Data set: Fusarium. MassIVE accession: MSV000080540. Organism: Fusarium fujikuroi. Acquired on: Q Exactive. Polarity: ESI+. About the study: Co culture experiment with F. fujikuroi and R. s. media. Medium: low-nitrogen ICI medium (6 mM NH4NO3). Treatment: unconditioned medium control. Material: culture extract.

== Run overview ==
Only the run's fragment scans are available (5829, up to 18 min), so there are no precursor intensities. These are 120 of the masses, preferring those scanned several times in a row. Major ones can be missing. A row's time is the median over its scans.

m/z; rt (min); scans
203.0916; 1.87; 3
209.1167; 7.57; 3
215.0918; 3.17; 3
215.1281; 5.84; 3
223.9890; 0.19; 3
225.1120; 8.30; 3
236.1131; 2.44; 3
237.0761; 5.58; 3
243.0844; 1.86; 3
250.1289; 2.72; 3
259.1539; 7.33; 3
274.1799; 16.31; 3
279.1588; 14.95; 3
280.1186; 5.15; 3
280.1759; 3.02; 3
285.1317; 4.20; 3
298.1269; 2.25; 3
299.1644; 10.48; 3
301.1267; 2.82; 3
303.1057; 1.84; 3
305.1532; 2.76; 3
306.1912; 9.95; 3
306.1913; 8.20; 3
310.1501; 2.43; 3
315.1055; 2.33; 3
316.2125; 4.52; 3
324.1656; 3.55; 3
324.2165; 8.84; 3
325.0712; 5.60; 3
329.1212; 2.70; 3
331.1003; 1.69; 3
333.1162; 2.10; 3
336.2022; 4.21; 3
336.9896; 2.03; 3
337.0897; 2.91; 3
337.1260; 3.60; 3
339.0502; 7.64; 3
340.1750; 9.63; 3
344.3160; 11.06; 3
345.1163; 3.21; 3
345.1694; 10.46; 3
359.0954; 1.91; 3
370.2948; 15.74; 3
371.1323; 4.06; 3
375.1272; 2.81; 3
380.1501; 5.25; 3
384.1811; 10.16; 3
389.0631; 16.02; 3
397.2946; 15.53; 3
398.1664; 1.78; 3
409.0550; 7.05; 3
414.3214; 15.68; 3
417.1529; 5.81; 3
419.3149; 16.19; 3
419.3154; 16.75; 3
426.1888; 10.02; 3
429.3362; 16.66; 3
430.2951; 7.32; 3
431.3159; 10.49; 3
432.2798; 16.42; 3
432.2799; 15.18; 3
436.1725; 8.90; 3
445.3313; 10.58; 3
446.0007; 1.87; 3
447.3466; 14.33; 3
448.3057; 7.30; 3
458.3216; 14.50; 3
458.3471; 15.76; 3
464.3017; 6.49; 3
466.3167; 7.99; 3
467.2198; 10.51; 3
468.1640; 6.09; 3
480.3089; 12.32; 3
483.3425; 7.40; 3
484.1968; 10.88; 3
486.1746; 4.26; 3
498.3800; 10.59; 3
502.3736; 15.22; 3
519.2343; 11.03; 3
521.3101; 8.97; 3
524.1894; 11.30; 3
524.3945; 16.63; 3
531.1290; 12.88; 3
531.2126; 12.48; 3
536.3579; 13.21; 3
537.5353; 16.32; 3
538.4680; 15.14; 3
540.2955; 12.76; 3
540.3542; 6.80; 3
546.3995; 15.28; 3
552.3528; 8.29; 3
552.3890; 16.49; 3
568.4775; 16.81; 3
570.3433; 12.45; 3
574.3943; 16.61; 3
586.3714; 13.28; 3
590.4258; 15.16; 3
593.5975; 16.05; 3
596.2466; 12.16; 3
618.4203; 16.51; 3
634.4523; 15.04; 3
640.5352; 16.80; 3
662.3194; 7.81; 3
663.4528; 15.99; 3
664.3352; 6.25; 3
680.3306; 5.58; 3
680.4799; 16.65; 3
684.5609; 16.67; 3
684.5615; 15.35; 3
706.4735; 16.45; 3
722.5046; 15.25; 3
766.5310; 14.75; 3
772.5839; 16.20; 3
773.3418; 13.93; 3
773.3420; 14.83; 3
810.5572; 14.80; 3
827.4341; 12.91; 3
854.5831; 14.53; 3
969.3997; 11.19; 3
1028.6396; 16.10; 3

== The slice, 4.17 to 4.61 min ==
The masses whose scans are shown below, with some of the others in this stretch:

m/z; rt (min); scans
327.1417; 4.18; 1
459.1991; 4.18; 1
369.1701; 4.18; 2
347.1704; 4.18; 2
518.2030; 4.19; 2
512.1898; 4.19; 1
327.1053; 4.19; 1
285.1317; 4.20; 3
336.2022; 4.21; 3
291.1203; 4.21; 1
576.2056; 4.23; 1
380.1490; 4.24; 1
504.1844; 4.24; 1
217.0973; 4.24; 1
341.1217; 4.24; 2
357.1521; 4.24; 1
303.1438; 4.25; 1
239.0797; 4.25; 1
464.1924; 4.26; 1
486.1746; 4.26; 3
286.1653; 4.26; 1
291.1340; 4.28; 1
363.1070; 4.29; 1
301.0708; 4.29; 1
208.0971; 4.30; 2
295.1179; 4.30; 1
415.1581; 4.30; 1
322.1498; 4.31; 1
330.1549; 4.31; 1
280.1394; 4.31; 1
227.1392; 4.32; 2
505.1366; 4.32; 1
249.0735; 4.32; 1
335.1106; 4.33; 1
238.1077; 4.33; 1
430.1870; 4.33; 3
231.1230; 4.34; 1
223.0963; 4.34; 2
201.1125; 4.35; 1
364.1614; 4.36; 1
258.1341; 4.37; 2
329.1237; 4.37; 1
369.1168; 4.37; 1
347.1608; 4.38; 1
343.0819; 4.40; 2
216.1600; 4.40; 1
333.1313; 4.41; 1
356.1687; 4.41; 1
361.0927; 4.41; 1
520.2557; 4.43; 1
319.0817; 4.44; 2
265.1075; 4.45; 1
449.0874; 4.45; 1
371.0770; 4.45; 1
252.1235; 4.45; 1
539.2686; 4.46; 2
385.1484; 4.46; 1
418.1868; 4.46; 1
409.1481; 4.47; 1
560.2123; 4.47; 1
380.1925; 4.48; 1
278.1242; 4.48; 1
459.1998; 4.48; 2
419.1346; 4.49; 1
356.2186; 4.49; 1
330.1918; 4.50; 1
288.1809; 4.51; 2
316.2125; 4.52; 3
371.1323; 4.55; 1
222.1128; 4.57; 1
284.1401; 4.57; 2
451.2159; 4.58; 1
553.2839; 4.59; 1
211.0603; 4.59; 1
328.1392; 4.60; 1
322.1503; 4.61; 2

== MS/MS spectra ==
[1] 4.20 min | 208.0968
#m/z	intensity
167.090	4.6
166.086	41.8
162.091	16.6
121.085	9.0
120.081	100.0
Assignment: N-acetylphenylalanine, C11H13NO3, [M+H]+, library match (level 2). SMILES C(=O)(O)C(Cc1ccccc1)NC(C)=O. Class: Organic acids and derivatives > Carboxylic acids and derivatives.
Peak assignments: 120.081: C8H10N+ phenylalanine immonium; 162.091: C10H12NO+ (loss of CH2O2); 166.086: C9H12NO2+ (loss of C2H2O)

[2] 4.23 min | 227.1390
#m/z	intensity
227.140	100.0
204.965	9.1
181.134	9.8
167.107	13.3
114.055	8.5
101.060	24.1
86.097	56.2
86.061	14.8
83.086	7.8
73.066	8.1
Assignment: C11H19N2O3+; most likely C11H18N2O3 as [M+H]+. No structure assigned. Likely class: Carboxylic acids and derivatives.
Peak assignments: 73.066: C4H9O+; 83.086: C6H11+; 86.061: C4H8NO+; 86.097: C5H12N+; 101.060: C5H9O2+; 114.055: C5H8NO2+; 167.107: C10H15O2+ (loss of CH4N2O); 181.134: C10H17N2O+ (loss of CH2O2); 227.140: precursor

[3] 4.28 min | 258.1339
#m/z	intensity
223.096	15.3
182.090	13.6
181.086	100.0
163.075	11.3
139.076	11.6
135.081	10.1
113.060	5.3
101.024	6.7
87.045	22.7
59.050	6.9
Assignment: C12H20NO5+; most likely C12H16O5 as [M+NH4]+. No structure assigned.
Peak assignments: 59.050: C3H7O+; 87.045: C4H7O2+; 101.024: C4H5O3+; 113.060: C6H9O2+; 135.081: C9H11O+; 139.076: C8H11O2+; 163.075: C10H11O2+; 181.086: C10H13O3+ (loss of C2H7NO2); 223.096: C12H15O4+ (loss of H2O + NH3)

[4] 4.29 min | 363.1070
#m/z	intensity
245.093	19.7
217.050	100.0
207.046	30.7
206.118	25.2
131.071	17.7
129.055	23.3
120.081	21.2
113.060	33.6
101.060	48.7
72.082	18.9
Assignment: Precursor loses C6H10O4 to 217.050. By mass alone: 131.071 C6H11O3+, 129.055 C6H9O3+, 120.081 C8H10N+, 113.060 C6H9O2+, 101.060 C5H9O2+. No formula scored well. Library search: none.

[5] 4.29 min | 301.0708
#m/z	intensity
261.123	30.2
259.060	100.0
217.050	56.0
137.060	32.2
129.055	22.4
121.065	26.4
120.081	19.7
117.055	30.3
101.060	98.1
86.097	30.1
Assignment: Precursor loses C2H2O to 259.060. By mass alone: 129.055 C6H9O3+, 121.065 C8H9O+, 120.081 C8H10N+, 117.055 C5H9O3+, 101.060 C5H9O2+, 86.097 C5H12N+. No formula scored well. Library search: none.

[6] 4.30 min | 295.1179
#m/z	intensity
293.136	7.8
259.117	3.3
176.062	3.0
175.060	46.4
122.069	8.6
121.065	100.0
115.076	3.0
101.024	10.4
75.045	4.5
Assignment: Ranked ion formulas (unconfirmed): C15H19O6+ 0.75. Top candidate: [M+H]+ of C15H18O6. Under C15H19O6+: assigned ions: 175.060 C7H11O5+, 121.065 C8H9O+, 101.024 C4H5O3+, 75.045 C3H7O2+. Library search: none.

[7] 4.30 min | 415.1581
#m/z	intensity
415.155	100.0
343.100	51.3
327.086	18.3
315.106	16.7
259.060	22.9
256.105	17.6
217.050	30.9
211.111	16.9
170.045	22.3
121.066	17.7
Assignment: By mass alone: 121.066 C8H9O+. No formula scored well. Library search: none.

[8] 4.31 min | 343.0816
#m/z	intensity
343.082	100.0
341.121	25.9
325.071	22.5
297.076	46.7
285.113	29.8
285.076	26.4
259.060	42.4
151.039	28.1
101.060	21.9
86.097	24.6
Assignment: Precursor loses CH2O2 to 297.076. By mass alone: 101.060 C5H9O2+, 86.097 C5H12N+. No formula scored well. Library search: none.

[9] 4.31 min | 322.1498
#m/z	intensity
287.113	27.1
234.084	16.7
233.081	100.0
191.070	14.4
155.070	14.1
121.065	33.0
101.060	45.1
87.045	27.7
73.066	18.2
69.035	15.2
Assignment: Precursor loses H2O + NH3 to 287.113. By mass alone: 121.065 C8H9O+, 101.060 C5H9O2+, 87.045 C4H7O2+, 73.066 C4H9O+. No formula scored well. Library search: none.

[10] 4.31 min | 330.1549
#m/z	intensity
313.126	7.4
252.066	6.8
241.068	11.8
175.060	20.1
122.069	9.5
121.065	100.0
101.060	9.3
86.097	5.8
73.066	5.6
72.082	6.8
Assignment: C15H24NO7+; most likely C15H20O7 as [M+NH4]+. No structure assigned.
Peak assignments: 73.066: C4H9O+; 101.060: C5H9O2+; 121.065: C8H9O+; 175.060: C7H11O5+

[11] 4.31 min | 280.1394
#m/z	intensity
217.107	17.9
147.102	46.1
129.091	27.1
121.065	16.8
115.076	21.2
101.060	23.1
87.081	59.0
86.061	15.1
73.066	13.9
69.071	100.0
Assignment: By mass alone: 129.091 C7H13O2+, 115.076 C6H11O2+, 101.060 C5H9O2+, 87.081 C5H11O+, 86.061 C4H8NO+, 73.066 C4H9O+. No formula scored well. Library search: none.

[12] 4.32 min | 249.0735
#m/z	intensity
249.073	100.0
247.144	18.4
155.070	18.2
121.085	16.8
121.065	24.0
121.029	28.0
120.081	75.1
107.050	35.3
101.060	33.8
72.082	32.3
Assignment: By mass alone: 121.065 C8H9O+, 107.050 C7H7O+, 101.060 C5H9O2+. No formula scored well. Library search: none.

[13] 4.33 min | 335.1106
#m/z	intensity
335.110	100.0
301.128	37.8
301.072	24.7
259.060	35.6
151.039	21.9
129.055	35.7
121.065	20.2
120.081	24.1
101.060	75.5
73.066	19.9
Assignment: Comes out with scan 10, and together they fit one molecule, C15H20O7, as [M+NH4]+ there and [M+Na]+ here. From this scan alone: By mass alone: 129.055 C6H9O3+, 121.065 C8H9O+, 120.081 C8H10N+, 101.060 C5H9O2+. No formula scored well. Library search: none.

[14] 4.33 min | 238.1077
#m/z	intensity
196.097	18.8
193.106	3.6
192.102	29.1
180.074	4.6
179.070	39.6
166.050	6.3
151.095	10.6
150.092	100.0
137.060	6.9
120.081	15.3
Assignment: Formula C12H15NO4, ion [M+H]+. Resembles N-Acetyl-O-methyltyrosine (COc1ccc(CC(NC(C)=O)C(=O)O)cc1) but not peak for peak; possibly an isomer. Belongs to Organic acids and derivatives / Carboxylic acids and derivatives.
Peak assignments: 137.060: C8H9O2+; 150.092: C9H12NO+ (loss of C3H4O3); 179.070: C10H11O3+ (loss of C2H5NO); 192.102: C11H14NO2+ (loss of CH2O2); 196.097: C10H14NO3+ (loss of C2H2O)

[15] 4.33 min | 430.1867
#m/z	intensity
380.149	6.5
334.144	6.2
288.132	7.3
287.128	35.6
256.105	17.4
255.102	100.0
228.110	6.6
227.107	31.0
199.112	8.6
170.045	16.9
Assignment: C23H28NO7+; most likely C23H27NO7 as [M+H]+. No structure assigned.
Peak assignments: 170.045: C7H8NO4+; 199.112: C14H15O+; 227.107: C15H15O2+; 255.102: C16H15O3+; 287.128: C17H19O4+; 334.144: C21H20NO3+; 380.149: C22H22NO5+

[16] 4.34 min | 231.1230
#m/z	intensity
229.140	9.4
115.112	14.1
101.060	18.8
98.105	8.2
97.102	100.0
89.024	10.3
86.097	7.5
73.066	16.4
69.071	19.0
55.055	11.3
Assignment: Best ion formula, uncertain: C11H19O5+. A better scan would help confirm this.
Peak assignments: 55.055: C4H7+; 69.071: C5H9+; 73.066: C4H9O+; 89.024: C3H5O3+; 97.102: C7H13+; 101.060: C5H9O2+; 115.112: C7H15O+

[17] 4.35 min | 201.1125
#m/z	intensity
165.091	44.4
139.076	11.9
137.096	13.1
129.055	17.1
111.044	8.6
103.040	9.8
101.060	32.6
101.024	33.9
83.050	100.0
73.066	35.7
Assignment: The ion is C10H17O4+.
Peak assignments: 73.066: C4H9O+; 83.050: C5H7O+; 101.024: C4H5O3+; 101.060: C5H9O2+; 103.040: C4H7O3+ (loss of C6H10O); 111.044: C6H7O2+ (loss of C4H10O2); 129.055: C6H9O3+ (loss of C4H8O); 137.096: C9H13O+ (loss of CH2O2 + H2O); 139.076: C8H11O2+ (loss of C2H6O2); 165.091: C10H13O2+ (loss of 2 H2O)

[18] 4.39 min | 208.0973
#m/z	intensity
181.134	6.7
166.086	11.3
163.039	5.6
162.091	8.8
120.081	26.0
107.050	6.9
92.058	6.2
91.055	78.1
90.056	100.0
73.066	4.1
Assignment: C11H14NO3+; most likely C11H13NO3 as [M+H]+. No structure assigned.
Peak assignments: 73.066: C4H9O+; 90.056: C3H8NO2+; 91.055: C7H7+; 107.050: C7H7O+; 120.081: C8H10N+ (loss of C3H4O3); 162.091: C10H12NO+ (loss of CH2O2); 163.039: C9H7O3+ (loss of C2H7N); 166.086: C9H12NO2+ (loss of C2H2O)
Ranked candidates for C11H13NO3 [M+H]+: phenylacetylalanine, CC(NC(=O)Cc1ccccc1)C(=O)O: 20%; not listed: 80%

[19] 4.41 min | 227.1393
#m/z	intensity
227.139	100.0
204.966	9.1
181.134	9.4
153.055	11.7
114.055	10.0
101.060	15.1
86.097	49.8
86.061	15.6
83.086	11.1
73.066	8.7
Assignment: C11H19N2O3+; most likely C11H18N2O3 as [M+H]+. No structure assigned. Likely class: Carboxylic acids and derivatives.
Peak assignments: 73.066: C4H9O+; 83.086: C6H11+; 86.061: C4H8NO+; 86.097: C5H12N+; 101.060: C5H9O2+; 114.055: C5H8NO2+; 153.055: C8H9O3+ (loss of C3H10N2); 181.134: C10H17N2O+ (loss of CH2O2); 227.139: precursor
Ranked candidates for C11H18N2O3 [M+H]+: CCC(C)C1NC(=O)C2C(O)CCN2C1=O: 6%; CCC(C)C1NC(=O)C2CC(O)CN2C1=O: 5%; CCC(C)C1NC(=O)C2CCC(O)N2C1=O: 3%; not listed: 86%

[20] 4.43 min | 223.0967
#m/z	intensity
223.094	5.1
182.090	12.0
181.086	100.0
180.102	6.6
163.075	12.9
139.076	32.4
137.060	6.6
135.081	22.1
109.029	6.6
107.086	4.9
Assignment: C12H15O4+; most likely C12H14O4 as [M+H]+. No structure assigned.
Peak assignments: 107.086: C8H11+; 109.029: C6H5O2+; 135.081: C9H11O+ (loss of C3H4O3); 137.060: C8H9O2+ (loss of C4H6O2); 139.076: C8H11O2+ (loss of C4H4O2); 163.075: C10H11O2+ (loss of C2H4O2); 181.086: C10H13O3+ (loss of C2H2O)

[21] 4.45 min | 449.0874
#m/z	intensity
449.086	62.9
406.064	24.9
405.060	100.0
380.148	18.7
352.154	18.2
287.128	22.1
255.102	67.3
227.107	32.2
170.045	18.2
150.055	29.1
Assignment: No formula scored well. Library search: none.

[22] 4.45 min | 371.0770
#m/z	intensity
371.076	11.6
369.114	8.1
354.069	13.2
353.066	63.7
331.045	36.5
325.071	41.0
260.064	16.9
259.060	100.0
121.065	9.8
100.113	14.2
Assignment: By mass alone: 121.065 C8H9O+, 100.113 C6H14N+. Ranked ion formulas (unconfirmed): C16H15F3N2O3P+ 0.69. Top candidate: [M+H]+ of C16H14F3N2O3P. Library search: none.

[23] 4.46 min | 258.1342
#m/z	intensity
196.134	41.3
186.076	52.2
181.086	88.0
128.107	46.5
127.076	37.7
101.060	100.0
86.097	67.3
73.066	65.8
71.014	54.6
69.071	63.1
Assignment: Best ion formula, uncertain: C12H20NO5+.
Peak assignments: 69.071: C5H9+; 71.014: C3H3O2+; 73.066: C4H9O+; 86.097: C5H12N+; 101.060: C5H9O2+; 127.076: C7H11O2+; 128.107: C7H14NO+; 181.086: C10H13O3+ (loss of C2H7NO2); 186.076: C8H12NO4+ (loss of C4H8O); 196.134: C11H18NO2+ (loss of CH2O3)

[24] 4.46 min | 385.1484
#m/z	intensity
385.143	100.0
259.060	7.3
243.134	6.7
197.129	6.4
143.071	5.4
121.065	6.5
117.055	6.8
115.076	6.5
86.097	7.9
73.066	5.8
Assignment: By mass alone: 121.065 C8H9O+, 117.055 C5H9O3+, 115.076 C6H11O2+, 86.097 C5H12N+, 73.066 C4H9O+. No formula scored well. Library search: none.

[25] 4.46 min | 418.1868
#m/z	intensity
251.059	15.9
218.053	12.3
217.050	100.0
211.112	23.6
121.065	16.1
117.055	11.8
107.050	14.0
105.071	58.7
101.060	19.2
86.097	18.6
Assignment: Ranked ion formulas (unconfirmed): C22H28NO7+ 0.56. Under C22H28NO7+: fragments: 217.050 C12H9O4+, 211.112 C15H15O+, 121.065 C8H9O+, 117.055 C5H9O3+, 107.050 C7H7O+, 105.071 C8H9+, 101.060 C5H9O2+. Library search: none.

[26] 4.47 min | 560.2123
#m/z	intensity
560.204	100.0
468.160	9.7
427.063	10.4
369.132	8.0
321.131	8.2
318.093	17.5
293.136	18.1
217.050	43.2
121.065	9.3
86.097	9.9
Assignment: By mass alone: 86.097 C5H12N+. No formula scored well. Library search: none.

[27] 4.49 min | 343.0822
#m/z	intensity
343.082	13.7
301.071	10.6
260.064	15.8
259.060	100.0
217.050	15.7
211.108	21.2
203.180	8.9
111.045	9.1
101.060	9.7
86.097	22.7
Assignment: By mass alone: 111.045 C6H7O2+, 101.060 C5H9O2+, 86.097 C5H12N+. No formula scored well. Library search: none.

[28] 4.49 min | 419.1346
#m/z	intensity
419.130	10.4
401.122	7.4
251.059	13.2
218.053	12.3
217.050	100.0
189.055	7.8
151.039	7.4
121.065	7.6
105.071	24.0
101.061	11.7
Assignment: Ranked ion formulas (unconfirmed): C22H19N4O5+ 0.55. Under C22H19N4O5+: assigned product ions: 217.050 C12H9O4+, 189.055 C11H9O3+, 151.039 C8H7O3+, 121.065 C8H9O+, 105.071 C8H9+, 101.061 C5H9O2+. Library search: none.

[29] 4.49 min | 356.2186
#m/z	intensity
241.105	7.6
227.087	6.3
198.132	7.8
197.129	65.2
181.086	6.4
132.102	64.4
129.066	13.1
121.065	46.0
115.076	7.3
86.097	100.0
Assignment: Best ion formula, uncertain: C17H30N3O5+. A better scan would help confirm this.
Peak assignments: 86.097: C5H12N+; 115.076: C6H11O2+; 121.065: C8H9O+; 129.066: C5H9N2O2+; 132.102: C6H14NO2+; 181.086: C10H13O3+; 197.129: C10H17N2O2+

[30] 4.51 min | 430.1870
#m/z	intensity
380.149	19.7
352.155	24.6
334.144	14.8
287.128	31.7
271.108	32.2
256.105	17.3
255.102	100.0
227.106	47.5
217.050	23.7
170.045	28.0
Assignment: Reads as metal adduct ion.

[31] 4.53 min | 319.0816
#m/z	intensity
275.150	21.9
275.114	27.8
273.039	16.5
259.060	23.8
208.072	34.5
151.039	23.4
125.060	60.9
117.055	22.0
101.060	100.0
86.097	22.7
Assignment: By mass alone: 125.060 C7H9O2+, 117.055 C5H9O3+, 101.060 C5H9O2+, 86.097 C5H12N+. No formula scored well. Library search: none.

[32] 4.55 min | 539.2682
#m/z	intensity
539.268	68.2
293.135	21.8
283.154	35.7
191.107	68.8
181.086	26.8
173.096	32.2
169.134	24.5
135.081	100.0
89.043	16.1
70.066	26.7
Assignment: By mass alone: 169.134 C9H17N2O+, 135.081 C9H11O+. No formula scored well. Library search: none.

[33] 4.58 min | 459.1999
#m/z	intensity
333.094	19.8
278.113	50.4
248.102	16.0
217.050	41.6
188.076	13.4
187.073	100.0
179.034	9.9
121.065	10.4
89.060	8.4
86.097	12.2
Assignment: By mass alone: 89.060 C4H9O2+, 86.097 C5H12N+. No formula scored well. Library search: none.

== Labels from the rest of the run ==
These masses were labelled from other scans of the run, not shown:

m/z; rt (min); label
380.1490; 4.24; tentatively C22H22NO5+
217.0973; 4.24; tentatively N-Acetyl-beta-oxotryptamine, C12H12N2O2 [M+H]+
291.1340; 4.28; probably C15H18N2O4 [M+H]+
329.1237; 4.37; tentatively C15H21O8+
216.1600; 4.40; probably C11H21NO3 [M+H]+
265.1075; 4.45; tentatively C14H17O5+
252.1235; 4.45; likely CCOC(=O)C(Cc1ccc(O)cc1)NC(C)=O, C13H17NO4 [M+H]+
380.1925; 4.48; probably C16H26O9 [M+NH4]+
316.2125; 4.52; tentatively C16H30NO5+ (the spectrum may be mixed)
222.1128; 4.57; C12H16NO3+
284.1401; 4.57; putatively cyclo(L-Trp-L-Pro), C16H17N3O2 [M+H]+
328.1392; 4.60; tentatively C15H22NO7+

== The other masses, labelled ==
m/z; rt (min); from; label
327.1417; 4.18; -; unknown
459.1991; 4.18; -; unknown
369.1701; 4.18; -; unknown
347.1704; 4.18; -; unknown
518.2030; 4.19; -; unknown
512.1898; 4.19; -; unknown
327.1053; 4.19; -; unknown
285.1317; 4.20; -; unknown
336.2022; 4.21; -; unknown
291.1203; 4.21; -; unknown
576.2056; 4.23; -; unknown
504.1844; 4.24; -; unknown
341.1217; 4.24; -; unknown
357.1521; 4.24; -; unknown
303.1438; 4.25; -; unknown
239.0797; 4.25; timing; probably [M+Na]+ of the molecule that gives 217.0973 (tentatively N-Acetyl-beta-oxotryptamine)
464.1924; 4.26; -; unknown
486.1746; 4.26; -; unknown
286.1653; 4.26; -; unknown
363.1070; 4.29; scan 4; unknown
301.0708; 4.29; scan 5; unknown
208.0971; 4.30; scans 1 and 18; putatively N-acetylphenylalanine, C11H13NO3 [M+H]+
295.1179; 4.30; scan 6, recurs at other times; unknown (perhaps background, or a peak's tail)
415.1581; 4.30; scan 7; unknown
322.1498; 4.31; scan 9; unknown
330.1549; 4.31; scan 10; probably C15H20O7 [M+NH4]+
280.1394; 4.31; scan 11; unknown
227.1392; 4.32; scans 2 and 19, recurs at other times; probably C11H18N2O3 [M+H]+ (perhaps background, or a peak's tail)
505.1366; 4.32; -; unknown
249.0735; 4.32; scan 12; unknown
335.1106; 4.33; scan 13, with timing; probably [M+Na]+ of the molecule that gives 330.1549 (C15H20O7)
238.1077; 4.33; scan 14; tentatively N-Acetyl-O-methyltyrosine or an isomer, C12H15NO4 [M+H]+
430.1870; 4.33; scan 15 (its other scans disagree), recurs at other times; probably C23H27NO7 [M+H]+ (perhaps background, or a peak's tail)
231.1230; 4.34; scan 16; tentatively C11H19O5+
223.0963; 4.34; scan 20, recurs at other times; probably C12H14O4 [M+H]+ (perhaps background, or a peak's tail)
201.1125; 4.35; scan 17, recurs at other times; C10H17O4+ (perhaps background, or a peak's tail)
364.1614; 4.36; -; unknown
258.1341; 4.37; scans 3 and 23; probably C12H16O5 [M+NH4]+
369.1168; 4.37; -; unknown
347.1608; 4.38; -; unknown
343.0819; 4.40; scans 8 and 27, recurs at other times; unknown (perhaps background, or a peak's tail)
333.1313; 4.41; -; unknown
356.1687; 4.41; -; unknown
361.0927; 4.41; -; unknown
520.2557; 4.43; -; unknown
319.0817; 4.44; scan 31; unknown
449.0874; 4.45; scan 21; unknown
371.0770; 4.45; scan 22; unknown
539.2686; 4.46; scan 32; unknown
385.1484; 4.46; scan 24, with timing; probably [M+Na]+ of the molecule that gives 380.1925 (C16H26O9)
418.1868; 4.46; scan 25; unknown
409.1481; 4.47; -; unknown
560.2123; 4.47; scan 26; unknown
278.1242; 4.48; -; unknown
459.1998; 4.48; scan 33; unknown
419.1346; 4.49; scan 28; unknown
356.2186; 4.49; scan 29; tentatively C17H30N3O5+
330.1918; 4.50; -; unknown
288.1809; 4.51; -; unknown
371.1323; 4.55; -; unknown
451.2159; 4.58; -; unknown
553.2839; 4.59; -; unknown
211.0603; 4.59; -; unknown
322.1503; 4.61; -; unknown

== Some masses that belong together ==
- At 4.24 min, 2 masses probably come from one molecule, tentatively N-Acetyl-beta-oxotryptamine (C12H12N2O2): 217.0973 [M+H]+ and 239.0797 [M+Na]+.
- At 4.31 min, 2 masses probably come from one molecule, C15H20O7: 330.1549 [M+NH4]+ and 335.1106 [M+Na]+.
- At 4.48 min, 2 masses probably come from one molecule, C16H26O9: 380.1925 [M+NH4]+ and 385.1484 [M+Na]+.